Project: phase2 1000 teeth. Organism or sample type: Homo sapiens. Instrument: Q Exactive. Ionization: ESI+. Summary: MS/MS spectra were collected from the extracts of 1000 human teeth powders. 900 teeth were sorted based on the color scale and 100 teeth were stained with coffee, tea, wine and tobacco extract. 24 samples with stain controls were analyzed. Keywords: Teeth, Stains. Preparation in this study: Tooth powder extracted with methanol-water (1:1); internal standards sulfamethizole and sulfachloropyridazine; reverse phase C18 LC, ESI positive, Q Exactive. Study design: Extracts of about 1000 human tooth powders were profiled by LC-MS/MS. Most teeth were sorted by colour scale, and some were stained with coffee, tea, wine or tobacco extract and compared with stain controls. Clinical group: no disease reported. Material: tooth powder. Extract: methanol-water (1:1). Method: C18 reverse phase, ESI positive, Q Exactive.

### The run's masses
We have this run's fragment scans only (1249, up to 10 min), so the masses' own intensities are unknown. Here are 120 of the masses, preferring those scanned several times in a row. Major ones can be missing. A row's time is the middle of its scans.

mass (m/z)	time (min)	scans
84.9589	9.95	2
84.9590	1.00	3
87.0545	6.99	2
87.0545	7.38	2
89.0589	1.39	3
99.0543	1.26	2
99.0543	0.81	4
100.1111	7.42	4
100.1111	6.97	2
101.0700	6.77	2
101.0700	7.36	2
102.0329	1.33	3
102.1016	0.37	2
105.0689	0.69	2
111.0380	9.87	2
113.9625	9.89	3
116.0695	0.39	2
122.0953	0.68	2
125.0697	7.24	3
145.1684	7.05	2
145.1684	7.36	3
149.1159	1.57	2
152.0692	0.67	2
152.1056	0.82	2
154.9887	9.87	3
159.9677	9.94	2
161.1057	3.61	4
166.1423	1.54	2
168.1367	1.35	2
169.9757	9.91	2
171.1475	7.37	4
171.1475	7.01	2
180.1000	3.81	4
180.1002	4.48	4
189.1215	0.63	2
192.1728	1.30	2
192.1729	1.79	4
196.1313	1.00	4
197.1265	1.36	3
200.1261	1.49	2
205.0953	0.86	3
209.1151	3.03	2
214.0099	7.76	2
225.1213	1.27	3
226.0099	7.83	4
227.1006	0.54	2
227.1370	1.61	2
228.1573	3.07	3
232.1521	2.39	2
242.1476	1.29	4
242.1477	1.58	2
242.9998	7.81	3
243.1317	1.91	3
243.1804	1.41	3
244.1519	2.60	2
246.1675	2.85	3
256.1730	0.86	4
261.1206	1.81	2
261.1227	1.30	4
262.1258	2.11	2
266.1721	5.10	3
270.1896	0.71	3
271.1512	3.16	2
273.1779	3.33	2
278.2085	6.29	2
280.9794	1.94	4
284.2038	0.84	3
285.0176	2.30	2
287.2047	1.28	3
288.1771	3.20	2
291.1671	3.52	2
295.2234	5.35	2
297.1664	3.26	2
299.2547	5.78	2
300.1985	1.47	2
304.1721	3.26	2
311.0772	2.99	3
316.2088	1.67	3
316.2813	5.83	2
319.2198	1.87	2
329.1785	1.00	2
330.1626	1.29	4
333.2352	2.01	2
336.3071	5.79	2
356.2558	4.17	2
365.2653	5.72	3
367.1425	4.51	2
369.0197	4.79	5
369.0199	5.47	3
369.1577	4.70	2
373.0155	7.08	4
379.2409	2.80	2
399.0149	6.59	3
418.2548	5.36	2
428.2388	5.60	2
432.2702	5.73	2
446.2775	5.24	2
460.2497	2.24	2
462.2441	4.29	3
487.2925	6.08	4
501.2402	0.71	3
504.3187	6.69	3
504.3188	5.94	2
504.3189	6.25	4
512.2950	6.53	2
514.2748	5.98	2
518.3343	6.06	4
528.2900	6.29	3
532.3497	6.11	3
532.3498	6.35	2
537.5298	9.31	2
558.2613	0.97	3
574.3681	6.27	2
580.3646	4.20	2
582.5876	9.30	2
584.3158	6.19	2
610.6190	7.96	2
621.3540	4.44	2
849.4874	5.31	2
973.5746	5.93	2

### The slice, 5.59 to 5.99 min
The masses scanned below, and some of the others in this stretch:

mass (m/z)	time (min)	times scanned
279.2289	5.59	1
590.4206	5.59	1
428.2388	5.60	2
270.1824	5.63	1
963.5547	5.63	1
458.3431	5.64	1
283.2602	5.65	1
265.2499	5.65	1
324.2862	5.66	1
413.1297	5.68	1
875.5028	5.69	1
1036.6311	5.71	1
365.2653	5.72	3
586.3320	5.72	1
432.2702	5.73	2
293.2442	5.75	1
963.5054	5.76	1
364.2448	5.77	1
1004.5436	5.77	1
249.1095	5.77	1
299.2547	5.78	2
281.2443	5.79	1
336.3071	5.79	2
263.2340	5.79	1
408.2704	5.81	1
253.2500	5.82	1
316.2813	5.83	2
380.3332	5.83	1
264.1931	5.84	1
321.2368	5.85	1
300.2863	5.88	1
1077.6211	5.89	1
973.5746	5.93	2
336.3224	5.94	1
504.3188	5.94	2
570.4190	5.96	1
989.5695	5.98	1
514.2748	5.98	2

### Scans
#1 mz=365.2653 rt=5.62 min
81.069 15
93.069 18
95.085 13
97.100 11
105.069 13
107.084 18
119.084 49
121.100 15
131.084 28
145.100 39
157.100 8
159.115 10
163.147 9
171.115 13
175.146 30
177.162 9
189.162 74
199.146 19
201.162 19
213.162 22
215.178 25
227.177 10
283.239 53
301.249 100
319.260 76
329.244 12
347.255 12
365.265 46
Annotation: Ion C22H37O4+, likely [M+H]+ of C22H36O4; structure open.

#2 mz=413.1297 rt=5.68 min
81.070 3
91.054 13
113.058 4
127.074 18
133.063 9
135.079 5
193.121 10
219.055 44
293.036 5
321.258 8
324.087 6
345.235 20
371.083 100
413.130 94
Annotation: Precursor loses C3H6 to 371.083. By mass alone: 135.079 C9H11O+, 127.074 C7H11O2+, 91.054 C7H7+. No formula scored well. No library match.

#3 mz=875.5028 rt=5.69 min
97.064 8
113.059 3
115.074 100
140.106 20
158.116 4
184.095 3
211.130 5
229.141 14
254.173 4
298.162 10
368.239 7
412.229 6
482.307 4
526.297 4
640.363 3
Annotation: By mass alone: 140.106 C8H14NO+, 115.074 C6H11O2+, 97.064 C6H9O+. No formula scored well. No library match.

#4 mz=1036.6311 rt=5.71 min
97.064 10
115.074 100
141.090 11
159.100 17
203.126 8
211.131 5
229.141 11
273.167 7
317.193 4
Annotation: By mass alone: 159.100 C8H15O3+, 141.090 C8H13O2+, 115.074 C6H11O2+, 97.064 C6H9O+. No formula scored well. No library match.

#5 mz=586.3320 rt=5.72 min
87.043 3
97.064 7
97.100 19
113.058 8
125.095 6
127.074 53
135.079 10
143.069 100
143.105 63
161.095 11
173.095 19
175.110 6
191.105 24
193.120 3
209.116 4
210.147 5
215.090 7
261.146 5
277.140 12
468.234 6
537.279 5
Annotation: Assigned product ions: 143.105 C8H15O2+, 143.069 C7H11O3+, 127.074 C7H11O2+. Ion C33H48NO8+, likely [M+NH4]+ of C33H44O8; structure open. Class: Benzene and substituted derivatives.

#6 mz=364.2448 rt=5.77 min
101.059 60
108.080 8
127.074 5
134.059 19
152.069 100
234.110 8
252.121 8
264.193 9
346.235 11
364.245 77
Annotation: Ion formula C21H34NO4+; adduct and structure open. Class: Benzene and substituted derivatives.

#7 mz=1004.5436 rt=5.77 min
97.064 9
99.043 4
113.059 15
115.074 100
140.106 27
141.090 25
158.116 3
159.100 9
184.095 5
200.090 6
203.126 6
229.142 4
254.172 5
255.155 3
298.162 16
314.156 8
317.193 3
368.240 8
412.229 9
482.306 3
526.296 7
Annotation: By mass alone: 141.090 C8H13O2+, 140.106 C8H14NO+, 115.074 C6H11O2+, 113.059 C6H9O2+, 97.064 C6H9O+. No formula scored well. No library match.

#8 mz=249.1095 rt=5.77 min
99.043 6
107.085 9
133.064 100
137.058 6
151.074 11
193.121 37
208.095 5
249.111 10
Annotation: Fragments: 193.121 C12H17O2+, 151.074 C9H11O2+, 133.064 C9H9O+. Ion formula C14H17O4+; adduct and structure open.

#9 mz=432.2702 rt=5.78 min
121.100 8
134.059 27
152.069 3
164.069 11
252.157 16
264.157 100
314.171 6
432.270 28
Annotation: Ion formula C25H38NO5+; adduct and structure open.

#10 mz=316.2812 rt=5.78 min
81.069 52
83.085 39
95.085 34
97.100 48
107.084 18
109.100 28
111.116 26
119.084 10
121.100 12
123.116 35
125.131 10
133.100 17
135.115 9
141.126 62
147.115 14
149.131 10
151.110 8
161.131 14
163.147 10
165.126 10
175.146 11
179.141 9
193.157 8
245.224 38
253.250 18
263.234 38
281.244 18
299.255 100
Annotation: Ion formula C18H38NO3+; adduct and structure open. Class: Fatty Acyls.

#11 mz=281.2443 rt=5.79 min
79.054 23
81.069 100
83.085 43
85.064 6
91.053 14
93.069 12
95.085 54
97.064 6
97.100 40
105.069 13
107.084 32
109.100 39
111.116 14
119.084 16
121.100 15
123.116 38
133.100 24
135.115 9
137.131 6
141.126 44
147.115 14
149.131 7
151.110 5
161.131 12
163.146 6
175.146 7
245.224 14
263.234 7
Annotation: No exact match. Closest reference: FA 20:2 ([M+H]+ 309.2788), shifted by -28.0313 (-C2H4). 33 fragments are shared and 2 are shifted. Ion C18H33O2+, neutral C18H32O2. Suggests C2H4 fewer (chain two carbons shorter). The link is tentative.

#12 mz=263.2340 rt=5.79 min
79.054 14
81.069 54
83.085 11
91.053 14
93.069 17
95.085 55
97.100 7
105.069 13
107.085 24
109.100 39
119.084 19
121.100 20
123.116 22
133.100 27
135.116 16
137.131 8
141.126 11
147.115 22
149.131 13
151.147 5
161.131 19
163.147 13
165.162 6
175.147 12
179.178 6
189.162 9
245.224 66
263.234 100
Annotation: Appears at about the same time as scan 11, and the two masses fit one molecule, C18H32O2, as [M+H]+ there and [M+H-H2O]+ here. That would make the ion C18H31O+.

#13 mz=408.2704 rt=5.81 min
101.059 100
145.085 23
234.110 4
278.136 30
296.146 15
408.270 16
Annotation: Peaks explained: 296.146 C15H22NO5+, 278.136 C15H20NO4+, 145.085 C7H13O3+, 101.059 C5H9O2+. Ion formula C23H38NO5+; adduct and structure open.

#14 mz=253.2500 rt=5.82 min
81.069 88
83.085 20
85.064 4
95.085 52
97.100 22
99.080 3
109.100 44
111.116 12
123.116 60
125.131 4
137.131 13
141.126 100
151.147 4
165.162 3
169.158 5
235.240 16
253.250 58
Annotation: Ion formula C17H33O+; adduct and structure open.

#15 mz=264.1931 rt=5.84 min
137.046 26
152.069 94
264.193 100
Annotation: Ion formula C16H26NO2+; adduct and structure open. Class: Benzene and substituted derivatives.

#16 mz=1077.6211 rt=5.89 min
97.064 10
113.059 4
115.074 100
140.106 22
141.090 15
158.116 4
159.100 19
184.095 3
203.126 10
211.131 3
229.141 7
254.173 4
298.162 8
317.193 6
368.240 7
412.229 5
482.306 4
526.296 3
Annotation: By mass alone: 159.100 C8H15O3+, 141.090 C8H13O2+, 140.106 C8H14NO+, 115.074 C6H11O2+, 97.064 C6H9O+. No formula scored well. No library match.

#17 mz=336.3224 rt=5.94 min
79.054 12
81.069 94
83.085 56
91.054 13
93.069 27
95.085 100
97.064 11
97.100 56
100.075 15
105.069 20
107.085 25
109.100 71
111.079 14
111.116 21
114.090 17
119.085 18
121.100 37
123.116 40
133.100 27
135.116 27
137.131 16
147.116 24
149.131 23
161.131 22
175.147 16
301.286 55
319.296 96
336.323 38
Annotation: Fragment formulas: 319.296 C22H39O+, 109.100 C8H13+, 97.100 C7H13+, 95.085 C7H11+, 83.085 C6H11+, 81.069 C6H9+. Ion C22H42NO+, likely [M+H]+ of C22H41NO; structure open.

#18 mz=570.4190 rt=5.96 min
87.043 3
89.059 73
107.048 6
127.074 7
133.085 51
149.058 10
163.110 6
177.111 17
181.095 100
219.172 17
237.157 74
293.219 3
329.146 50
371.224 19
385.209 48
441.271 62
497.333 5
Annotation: Fragment formulas: 441.271 C26H37N2O4+, 385.209 C22H29N2O4+, 329.146 C18H21N2O4+, 237.157 C13H21N2O2+, 219.172 C15H23O+, 181.095 C9H13N2O2+. C34H52N2O4, seen as [M+NH4]+; assigned to Antioxidant 1024, CC(C)(C)c1cc(CCC(=O)NNC(=O)CCc2cc(C(C)(C)C)c(O)c(C(C)(C)C)c2)cc(C(C)(C)C)c1O.
Candidates for C34H52N2O4 [M+NH4]+, with the chance of each:
  Antioxidant 1024, CC(C)(C)c1cc(CCC(=O)NNC(=O)CCc2cc(C(C)(C)C)c(O)c(C(C)(C)C)c2)cc(C(C)(C)C)c1O: 0.92
  other: 0.08

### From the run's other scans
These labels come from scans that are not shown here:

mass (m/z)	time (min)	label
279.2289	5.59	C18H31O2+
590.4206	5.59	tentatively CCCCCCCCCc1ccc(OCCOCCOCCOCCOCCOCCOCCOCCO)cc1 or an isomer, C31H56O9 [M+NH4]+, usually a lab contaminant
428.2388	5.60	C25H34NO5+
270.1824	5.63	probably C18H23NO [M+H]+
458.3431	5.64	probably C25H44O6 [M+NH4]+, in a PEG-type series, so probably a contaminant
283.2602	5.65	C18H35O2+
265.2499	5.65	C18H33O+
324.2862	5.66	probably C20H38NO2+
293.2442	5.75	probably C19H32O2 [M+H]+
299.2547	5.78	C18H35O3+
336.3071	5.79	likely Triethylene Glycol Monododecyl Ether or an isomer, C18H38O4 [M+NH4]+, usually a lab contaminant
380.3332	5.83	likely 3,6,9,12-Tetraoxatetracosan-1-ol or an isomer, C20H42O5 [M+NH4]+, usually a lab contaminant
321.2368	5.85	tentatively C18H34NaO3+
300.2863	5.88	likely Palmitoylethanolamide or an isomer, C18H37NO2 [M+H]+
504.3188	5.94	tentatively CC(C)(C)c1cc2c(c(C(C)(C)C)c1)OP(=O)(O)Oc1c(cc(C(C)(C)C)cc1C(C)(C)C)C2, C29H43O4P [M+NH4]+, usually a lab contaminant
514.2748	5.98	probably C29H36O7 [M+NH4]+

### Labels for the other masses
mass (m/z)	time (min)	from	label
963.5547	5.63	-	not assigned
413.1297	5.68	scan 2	not assigned
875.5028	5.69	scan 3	not assigned
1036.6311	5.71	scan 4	not assigned
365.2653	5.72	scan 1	probably C22H36O4 [M+H]+
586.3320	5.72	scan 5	probably C33H44O8 [M+NH4]+
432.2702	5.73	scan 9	C25H38NO5+
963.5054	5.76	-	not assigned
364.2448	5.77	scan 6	C21H34NO4+
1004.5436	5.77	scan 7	not assigned
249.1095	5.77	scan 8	C14H17O4+
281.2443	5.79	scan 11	probably C18H32O2 [M+H]+
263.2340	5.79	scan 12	C18H31O+
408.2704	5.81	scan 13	C23H38NO5+
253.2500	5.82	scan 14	C17H33O+
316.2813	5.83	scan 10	C18H38NO3+
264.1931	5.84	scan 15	C16H26NO2+
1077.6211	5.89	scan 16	not assigned
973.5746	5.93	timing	probably [2M+H]+ of the molecule that gives 504.3188 (C29H43O4P), usually a lab contaminant
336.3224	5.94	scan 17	probably C22H41NO [M+H]+
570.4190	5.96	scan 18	Antioxidant 1024, C34H52N2O4 [M+NH4]+, usually a lab contaminant
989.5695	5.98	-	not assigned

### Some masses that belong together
- At 5.94 min, 2 masses probably come from one molecule, tentatively CC(C)(C)c1cc2c(c(C(C)(C)C)c1)OP(=O)(O)Oc1c(cc(C(C)(C)C)cc1C(C)(C)C)C2 (C29H43O4P), usually a lab contaminant: 504.3188 [M+NH4]+ and 973.5746 [2M+H]+.